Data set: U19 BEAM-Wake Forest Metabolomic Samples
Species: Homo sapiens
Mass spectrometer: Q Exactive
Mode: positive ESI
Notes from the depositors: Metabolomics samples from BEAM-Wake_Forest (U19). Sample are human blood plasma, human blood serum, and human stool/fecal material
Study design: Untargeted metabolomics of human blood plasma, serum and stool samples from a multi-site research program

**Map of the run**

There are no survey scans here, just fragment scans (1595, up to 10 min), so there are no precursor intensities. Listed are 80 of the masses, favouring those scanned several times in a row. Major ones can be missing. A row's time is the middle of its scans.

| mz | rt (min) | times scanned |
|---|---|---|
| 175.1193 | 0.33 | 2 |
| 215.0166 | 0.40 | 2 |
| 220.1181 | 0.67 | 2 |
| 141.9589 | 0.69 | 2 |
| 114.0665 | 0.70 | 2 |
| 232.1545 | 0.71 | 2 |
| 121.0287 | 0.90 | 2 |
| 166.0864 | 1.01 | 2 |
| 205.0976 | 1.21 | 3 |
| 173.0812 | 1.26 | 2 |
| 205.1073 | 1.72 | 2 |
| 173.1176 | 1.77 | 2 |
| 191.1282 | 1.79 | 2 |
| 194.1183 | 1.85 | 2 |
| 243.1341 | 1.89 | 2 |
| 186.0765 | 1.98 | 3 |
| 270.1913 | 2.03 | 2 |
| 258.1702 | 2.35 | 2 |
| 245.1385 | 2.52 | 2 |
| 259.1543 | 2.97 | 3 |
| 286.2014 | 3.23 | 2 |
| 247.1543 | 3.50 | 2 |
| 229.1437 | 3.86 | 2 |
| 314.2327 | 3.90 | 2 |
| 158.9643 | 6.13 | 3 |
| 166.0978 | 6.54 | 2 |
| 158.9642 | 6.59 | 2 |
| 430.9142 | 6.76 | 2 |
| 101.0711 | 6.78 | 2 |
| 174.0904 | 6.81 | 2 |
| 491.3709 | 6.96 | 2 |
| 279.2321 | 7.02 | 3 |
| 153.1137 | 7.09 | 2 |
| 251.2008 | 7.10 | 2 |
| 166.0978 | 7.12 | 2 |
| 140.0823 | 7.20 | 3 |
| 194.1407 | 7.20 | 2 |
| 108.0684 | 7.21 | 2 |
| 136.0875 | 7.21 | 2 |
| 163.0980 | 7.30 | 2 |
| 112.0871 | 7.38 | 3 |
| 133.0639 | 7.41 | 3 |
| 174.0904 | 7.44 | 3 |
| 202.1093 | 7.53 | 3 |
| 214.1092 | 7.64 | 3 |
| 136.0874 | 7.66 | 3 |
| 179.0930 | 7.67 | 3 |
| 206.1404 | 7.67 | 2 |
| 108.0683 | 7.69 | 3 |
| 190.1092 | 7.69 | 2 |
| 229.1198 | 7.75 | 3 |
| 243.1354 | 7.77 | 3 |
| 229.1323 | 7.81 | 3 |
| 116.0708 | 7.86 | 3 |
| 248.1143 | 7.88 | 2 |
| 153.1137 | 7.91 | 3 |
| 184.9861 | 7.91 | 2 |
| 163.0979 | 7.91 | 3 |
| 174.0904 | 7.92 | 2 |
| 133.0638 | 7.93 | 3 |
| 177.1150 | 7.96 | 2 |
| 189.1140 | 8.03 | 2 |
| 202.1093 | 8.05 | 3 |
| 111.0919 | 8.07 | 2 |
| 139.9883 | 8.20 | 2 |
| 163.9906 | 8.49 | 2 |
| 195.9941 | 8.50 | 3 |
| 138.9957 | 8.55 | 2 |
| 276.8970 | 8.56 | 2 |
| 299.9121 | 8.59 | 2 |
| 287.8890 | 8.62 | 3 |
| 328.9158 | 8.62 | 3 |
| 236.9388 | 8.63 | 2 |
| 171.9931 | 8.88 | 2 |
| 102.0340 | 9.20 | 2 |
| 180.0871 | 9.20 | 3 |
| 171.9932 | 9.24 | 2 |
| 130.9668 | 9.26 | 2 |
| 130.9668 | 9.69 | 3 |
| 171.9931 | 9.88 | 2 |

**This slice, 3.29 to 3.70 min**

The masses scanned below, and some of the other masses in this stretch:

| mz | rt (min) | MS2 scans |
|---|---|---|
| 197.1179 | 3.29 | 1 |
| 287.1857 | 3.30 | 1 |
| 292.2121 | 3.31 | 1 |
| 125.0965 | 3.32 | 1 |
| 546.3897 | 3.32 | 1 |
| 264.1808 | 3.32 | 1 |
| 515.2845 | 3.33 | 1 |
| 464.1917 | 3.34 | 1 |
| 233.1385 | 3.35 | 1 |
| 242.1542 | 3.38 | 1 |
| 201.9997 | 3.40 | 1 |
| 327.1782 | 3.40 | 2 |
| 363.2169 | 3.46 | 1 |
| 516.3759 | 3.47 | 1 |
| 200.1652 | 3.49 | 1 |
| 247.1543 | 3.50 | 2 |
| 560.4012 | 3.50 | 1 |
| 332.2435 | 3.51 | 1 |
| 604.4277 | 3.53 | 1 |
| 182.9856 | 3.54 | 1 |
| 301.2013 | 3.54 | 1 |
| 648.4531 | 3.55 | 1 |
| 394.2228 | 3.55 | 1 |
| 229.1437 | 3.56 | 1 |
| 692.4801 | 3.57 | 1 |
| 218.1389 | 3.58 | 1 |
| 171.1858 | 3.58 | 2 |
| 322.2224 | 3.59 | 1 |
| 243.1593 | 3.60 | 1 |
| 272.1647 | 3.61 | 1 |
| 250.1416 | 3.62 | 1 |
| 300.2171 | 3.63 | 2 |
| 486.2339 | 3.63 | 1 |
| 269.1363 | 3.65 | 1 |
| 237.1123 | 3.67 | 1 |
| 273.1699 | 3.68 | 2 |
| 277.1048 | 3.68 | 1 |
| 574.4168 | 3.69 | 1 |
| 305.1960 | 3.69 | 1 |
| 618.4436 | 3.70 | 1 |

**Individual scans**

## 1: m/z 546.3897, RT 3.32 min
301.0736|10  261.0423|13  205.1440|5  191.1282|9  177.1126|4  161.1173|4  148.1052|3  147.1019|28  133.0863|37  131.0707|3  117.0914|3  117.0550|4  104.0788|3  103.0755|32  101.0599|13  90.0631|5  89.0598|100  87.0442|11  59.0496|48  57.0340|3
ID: Fragments with one fitting formula: 147.1019 C7H15O3+, 133.0863 C6H13O3+, 103.0755 C5H11O2+, 101.0599 C5H9O2+, 89.0598 C4H9O2+, 87.0442 C4H7O2+, 59.0496 C3H7O+. Formula candidates: C27H58NNaO6P+ 0.25.

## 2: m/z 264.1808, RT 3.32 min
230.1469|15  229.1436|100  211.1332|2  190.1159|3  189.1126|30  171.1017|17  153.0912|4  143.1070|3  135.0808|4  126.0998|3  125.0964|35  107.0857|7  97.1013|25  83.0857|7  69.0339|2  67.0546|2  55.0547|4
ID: [M+NH4]+ of C12H22O5; a weak lead is 9-(3-hydroxypropoxy)-9-oxononanoic acid, O=C(O)CCCCCCCC(=O)OCCCO or something close to it. (p = 0.52).
Structure candidates for C12H22O5 [M+NH4]+, most likely first:
  9-(3-hydroxypropoxy)-9-oxononanoic acid, O=C(O)CCCCCCCC(=O)OCCCO 31%
  9-(2-hydroxypropoxy)-9-oxononanoic acid, CC(O)COC(=O)CCCCCCCC(=O)O 19%
  not listed 50%
Annotated peaks:
  m/z 229.1436 C12H21O4+
  m/z 189.1126 C9H17O4+
  m/z 171.1017 C9H15O3+
  m/z 153.0912 C9H13O2+
  m/z 125.0964 C8H13O+
  m/z 107.0857 C8H11+
  m/z 97.1013 C7H13+
  m/z 83.0857 C6H11+
  m/z 55.0547 C4H7+

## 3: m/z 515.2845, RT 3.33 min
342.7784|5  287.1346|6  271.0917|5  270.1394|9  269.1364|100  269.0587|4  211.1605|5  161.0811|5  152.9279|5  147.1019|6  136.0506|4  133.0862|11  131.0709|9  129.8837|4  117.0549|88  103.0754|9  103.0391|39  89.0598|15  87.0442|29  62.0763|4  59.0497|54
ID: Elutes with scan 2, and the two masses fit one molecule, C12H22O5, as [M+NH4]+ there and [2M+Na]+ here. From this scan alone: Fragments with one fitting formula: 147.1019 C7H15O3+, 133.0862 C6H13O3+, 131.0709 C6H11O3+, 117.0549 C5H9O3+, 103.0754 C5H11O2+, 103.0391 C4H7O3+, 89.0598 C4H9O2+, 87.0442 C4H7O2+, 59.0497 C3H7O+.

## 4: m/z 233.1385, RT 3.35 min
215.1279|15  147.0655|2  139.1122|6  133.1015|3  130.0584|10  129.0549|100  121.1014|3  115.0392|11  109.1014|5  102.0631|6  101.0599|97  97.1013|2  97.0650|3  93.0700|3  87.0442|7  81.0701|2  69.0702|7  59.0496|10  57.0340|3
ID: C11H21O5+; most likely C11H20O5 as [M+H]+. No structure assigned. (p = 0.99).
Annotated peaks:
  m/z 215.1279 C11H19O4+
  m/z 139.1122 C9H15O+
  m/z 129.0549 C6H9O3+
  m/z 115.0392 C5H7O3+
  m/z 109.1014 C8H13+
  m/z 101.0599 C5H9O2+
  m/z 87.0442 C4H7O2+
  m/z 69.0702 C5H9+
  m/z 59.0496 C3H7O+

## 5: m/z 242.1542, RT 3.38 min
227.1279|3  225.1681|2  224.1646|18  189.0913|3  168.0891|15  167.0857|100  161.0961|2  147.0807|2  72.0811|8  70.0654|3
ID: Composition C16H20NO+; not identified further. (p = 1.00). Class: Benzene and substituted derivatives.
Annotated peaks:
  m/z 167.0857 C13H11+
  m/z 72.0811 C4H10N+

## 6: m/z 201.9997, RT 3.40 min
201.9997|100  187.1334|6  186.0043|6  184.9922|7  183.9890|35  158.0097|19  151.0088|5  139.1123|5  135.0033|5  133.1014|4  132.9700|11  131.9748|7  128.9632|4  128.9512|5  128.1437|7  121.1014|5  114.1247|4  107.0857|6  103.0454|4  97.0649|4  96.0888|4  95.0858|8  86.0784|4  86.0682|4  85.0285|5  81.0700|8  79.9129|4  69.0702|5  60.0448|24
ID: Precursor loses H2O to 183.9890, CO2 to 158.0097. Fragments with one fitting formula: 85.0285 C4H5O2+. Formula candidates: C7H8NO2S2+ 0.19.

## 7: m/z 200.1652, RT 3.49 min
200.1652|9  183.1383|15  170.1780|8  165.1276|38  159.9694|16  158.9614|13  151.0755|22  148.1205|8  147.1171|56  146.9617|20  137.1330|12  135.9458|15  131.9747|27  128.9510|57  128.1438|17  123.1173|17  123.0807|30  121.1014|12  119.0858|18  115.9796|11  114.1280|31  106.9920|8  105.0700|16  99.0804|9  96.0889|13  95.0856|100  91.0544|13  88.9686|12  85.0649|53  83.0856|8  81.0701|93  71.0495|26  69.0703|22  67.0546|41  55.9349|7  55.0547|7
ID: Composition C11H22NO2+; not identified further. (p = 0.96).
Annotated peaks:
  m/z 200.1652 C11H22NO2+ precursor
  m/z 183.1383 C11H19O2+
  m/z 165.1276 C11H17O+
  m/z 147.1171 C11H15+
  m/z 137.1330 C10H17+
  m/z 123.1173 C9H15+
  m/z 123.0807 C8H11O+
  m/z 121.1014 C9H13+
  m/z 119.0858 C9H11+
  m/z 105.0700 C8H9+
  m/z 99.0804 C6H11O+
  m/z 95.0856 C7H11+
  m/z 91.0544 C7H7+
  m/z 85.0649 C5H9O+
  m/z 83.0856 C6H11+
  m/z 81.0701 C6H9+
  m/z 71.0495 C4H7O+
  m/z 69.0703 C5H9+
  m/z 67.0546 C5H7+
  m/z 55.0547 C4H7+

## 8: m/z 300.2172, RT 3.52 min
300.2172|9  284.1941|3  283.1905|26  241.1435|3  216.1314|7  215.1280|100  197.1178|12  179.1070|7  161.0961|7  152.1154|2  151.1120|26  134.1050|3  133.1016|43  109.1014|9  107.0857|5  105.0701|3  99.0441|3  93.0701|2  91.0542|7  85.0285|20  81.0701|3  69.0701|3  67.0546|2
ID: Composition C16H30NO4+; not identified further. (p = 0.99).
Annotated peaks:
  m/z 300.2172 C16H30NO4+ precursor
  m/z 283.1905 C16H27O4+
  m/z 215.1280 C11H19O4+
  m/z 197.1178 C11H17O3+
  m/z 161.0961 C11H13O+
  m/z 151.1120 C10H15O+
  m/z 133.1016 C10H13+
  m/z 109.1014 C8H13+
  m/z 107.0857 C8H11+
  m/z 91.0542 C7H7+
  m/z 85.0285 C4H5O2+

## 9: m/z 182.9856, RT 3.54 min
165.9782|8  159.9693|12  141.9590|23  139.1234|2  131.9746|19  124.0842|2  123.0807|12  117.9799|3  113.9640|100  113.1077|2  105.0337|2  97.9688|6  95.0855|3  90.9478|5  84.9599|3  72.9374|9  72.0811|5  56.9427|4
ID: Reads as inorganic or metal-containing ion. (p = 0.80)

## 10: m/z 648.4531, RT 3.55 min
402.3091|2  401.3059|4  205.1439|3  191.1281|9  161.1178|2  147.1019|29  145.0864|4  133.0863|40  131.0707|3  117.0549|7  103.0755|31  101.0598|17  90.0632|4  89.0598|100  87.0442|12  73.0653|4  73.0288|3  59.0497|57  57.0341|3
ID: C30H66NO13+; most likely C30H62O13 as [M+NH4]+. No structure assigned. (p = 0.86).
Annotated peaks:
  m/z 191.1281 C9H19O4+
  m/z 147.1019 C7H15O3+
  m/z 133.0863 C6H13O3+
  m/z 117.0549 C5H9O3+
  m/z 103.0755 C5H11O2+
  m/z 101.0598 C5H9O2+
  m/z 89.0598 C4H9O2+
  m/z 87.0442 C4H7O2+
  m/z 59.0497 C3H7O+

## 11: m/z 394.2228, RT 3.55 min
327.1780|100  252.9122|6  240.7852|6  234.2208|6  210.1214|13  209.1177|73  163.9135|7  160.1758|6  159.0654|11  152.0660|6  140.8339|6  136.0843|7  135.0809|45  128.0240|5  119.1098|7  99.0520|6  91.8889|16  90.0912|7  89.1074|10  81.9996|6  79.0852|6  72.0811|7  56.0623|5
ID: Ion formula probably C21H32NO6+.

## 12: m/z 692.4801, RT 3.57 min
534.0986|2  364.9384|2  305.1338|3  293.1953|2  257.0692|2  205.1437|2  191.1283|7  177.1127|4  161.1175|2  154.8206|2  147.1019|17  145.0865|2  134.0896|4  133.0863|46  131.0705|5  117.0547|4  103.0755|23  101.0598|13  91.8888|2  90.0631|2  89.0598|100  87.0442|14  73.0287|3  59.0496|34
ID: C32H70NO14+; most likely C32H66O14 as [M+NH4]+. No structure assigned. (p = 0.73). Class: Organooxygen compounds.
Annotated peaks:
  m/z 191.1283 C9H19O4+
  m/z 147.1019 C7H15O3+
  m/z 133.0863 C6H13O3+
  m/z 131.0705 C6H11O3+
  m/z 117.0547 C5H9O3+
  m/z 103.0755 C5H11O2+
  m/z 101.0598 C5H9O2+
  m/z 89.0598 C4H9O2+
  m/z 87.0442 C4H7O2+
  m/z 59.0496 C3H7O+

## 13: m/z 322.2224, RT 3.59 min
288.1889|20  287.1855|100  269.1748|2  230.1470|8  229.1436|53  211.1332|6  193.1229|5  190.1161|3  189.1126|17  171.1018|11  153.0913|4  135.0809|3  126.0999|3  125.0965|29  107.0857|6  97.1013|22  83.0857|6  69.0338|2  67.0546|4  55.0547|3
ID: [M+NH4]+ of C15H28O6; a weak lead is bis(3-hydroxypropyl) nonanedioate, O=C(CCCCCCCC(=O)OCCCO)OCCCO or something close to it. (p = 0.51).
Structure candidates for C15H28O6 [M+NH4]+, most likely first:
  bis(3-hydroxypropyl) nonanedioate, O=C(CCCCCCCC(=O)OCCCO)OCCCO 41%
  bis(2-hydroxypropyl) nonanedioate, CC(O)COC(=O)CCCCCCCC(=O)OCC(C)O 11%
  not listed 48%
Annotated peaks:
  m/z 287.1855 C15H27O5+
  m/z 229.1436 C12H21O4+
  m/z 211.1332 C12H19O3+
  m/z 193.1229 C12H17O2+
  m/z 189.1126 C9H17O4+
  m/z 171.1018 C9H15O3+
  m/z 153.0913 C9H13O2+
  m/z 125.0965 C8H13O+
  m/z 107.0857 C8H11+
  m/z 97.1013 C7H13+
  m/z 83.0857 C6H11+

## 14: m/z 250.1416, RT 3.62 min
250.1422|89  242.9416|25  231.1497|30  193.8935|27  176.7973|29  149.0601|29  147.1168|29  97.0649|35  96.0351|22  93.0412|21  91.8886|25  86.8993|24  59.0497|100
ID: Fragments with one fitting formula: 97.0649 C6H9O+, 59.0497 C3H7O+.

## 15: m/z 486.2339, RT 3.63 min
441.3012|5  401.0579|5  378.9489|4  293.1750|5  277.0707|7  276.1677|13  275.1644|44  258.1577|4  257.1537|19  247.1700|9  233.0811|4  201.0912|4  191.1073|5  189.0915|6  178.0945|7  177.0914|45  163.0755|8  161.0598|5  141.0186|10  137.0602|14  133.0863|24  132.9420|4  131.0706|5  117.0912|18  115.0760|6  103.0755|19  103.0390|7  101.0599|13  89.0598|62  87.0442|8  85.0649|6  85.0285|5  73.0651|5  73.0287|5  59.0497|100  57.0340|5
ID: C23H36NO10+; most likely C23H32O10 as [M+NH4]+. No structure assigned. This scan alone may not settle the call. (p = 0.89).
Annotated peaks:
  m/z 293.1750 C17H25O4+
  m/z 275.1644 C17H23O3+
  m/z 257.1537 C17H21O2+
  m/z 247.1700 C16H23O2+
  m/z 191.1073 C12H15O2+
  m/z 189.0915 C12H13O2+
  m/z 177.0914 C11H13O2+
  m/z 163.0755 C10H11O2+
  m/z 161.0598 C10H9O2+
  m/z 141.0186 C6H5O4+
  m/z 137.0602 C8H9O2+
  m/z 133.0863 C6H13O3+
  m/z 131.0706 C6H11O3+
  m/z 117.0912 C6H13O2+
  m/z 115.0760 C6H11O2+
  m/z 103.0755 C5H11O2+
  m/z 103.0390 C4H7O3+
  m/z 101.0599 C5H9O2+
  m/z 89.0598 C4H9O2+
  m/z 87.0442 C4H7O2+
  m/z 85.0649 C5H9O+
  m/z 85.0285 C4H5O2+
  m/z 73.0651 C4H9O+
  m/z 73.0287 C3H5O2+
  m/z 59.0497 C3H7O+
  m/z 57.0340 C3H5O+

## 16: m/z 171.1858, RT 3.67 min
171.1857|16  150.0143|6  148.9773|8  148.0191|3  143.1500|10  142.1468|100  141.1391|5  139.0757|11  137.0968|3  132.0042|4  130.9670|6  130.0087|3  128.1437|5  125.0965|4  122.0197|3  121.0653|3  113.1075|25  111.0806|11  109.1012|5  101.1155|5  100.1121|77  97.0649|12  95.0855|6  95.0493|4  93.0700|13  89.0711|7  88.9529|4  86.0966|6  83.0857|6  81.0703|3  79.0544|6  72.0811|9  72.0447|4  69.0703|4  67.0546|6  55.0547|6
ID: C10H23N2+; most likely C10H22N2 as [M+H]+. No structure assigned. (p = 0.80).
Annotated peaks:
  m/z 171.1857 C10H23N2+ precursor
  m/z 141.1391 C8H17N2+
  m/z 128.1437 C8H18N+
  m/z 113.1075 C6H13N2+
  m/z 100.1121 C6H14N+
  m/z 93.0700 C7H9+
  m/z 86.0966 C5H12N+
  m/z 83.0857 C6H11+
  m/z 79.0544 C6H7+
  m/z 72.0811 C4H10N+
  m/z 69.0703 C5H9+
  m/z 67.0546 C5H7+
  m/z 55.0547 C4H7+

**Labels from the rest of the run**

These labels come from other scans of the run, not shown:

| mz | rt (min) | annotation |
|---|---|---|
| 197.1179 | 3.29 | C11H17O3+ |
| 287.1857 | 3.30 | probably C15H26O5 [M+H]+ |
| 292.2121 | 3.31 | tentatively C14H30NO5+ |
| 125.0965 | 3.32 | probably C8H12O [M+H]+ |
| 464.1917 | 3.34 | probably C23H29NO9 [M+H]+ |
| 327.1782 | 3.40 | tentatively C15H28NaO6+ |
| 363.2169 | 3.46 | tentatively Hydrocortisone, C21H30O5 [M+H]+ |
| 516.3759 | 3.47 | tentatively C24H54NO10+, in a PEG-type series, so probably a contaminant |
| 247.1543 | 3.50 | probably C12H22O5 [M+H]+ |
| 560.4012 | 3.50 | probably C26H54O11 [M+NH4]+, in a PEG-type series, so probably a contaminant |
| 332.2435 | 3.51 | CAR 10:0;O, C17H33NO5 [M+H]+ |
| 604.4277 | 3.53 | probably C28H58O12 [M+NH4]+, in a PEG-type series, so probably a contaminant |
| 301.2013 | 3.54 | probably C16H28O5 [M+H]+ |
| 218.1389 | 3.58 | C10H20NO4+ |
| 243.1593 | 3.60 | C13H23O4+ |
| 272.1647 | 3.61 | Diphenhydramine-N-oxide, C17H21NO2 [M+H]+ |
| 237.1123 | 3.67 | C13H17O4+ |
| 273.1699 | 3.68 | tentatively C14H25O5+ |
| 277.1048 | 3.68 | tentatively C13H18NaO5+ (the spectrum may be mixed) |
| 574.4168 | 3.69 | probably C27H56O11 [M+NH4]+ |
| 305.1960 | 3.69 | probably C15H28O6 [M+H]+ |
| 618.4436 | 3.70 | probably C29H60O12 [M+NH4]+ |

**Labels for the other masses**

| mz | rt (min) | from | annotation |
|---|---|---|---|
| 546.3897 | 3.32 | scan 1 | unknown |
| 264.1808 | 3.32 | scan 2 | tentatively 9-(3-hydroxypropoxy)-9-oxononanoic acid or an isomer, C12H22O5 [M+NH4]+, usually a lab contaminant |
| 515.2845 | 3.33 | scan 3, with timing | probably [2M+Na]+ of the molecule that gives 264.1808 (tentatively 9-(3-hydroxypropoxy)-9-oxononanoic acid or an isomer), usually a lab contaminant |
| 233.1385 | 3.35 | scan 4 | probably C11H20O5 [M+H]+ |
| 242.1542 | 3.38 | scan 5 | C16H20NO+ |
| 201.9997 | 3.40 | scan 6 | unknown |
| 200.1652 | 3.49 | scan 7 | C11H22NO2+ |
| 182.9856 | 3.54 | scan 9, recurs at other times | probably an inorganic or metal-containing ion (perhaps background, or a peak's tail) |
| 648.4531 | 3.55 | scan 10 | probably C30H62O13 [M+NH4]+, in a PEG-type series, so probably a contaminant |
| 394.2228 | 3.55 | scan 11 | tentatively C21H32NO6+ |
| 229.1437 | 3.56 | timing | probably [M+H-H2O]+ of the molecule that gives 247.1543 (C12H22O5) |
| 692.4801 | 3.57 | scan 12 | probably C32H66O14 [M+NH4]+, in a PEG-type series, so probably a contaminant |
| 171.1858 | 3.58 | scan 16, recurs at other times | probably C10H22N2 [M+H]+ (perhaps background, or a peak's tail) |
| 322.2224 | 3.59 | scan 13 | tentatively bis(3-hydroxypropyl) nonanedioate or an isomer, C15H28O6 [M+NH4]+, usually a lab contaminant |
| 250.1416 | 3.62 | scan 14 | unknown |
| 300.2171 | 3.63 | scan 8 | C16H30NO4+ |
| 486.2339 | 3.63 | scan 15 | probably C23H32O10 [M+NH4]+ |
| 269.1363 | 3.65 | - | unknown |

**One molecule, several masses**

- At 3.32 min, 2 masses probably come from one molecule, tentatively 9-(3-hydroxypropoxy)-9-oxononanoic acid or an isomer (C12H22O5), usually a lab contaminant: 264.1808 [M+NH4]+ and 515.2845 [2M+Na]+.
- At 3.50 min, 2 masses probably come from one molecule, C12H22O5: 247.1543 [M+H]+ and 229.1437 [M+H-H2O]+.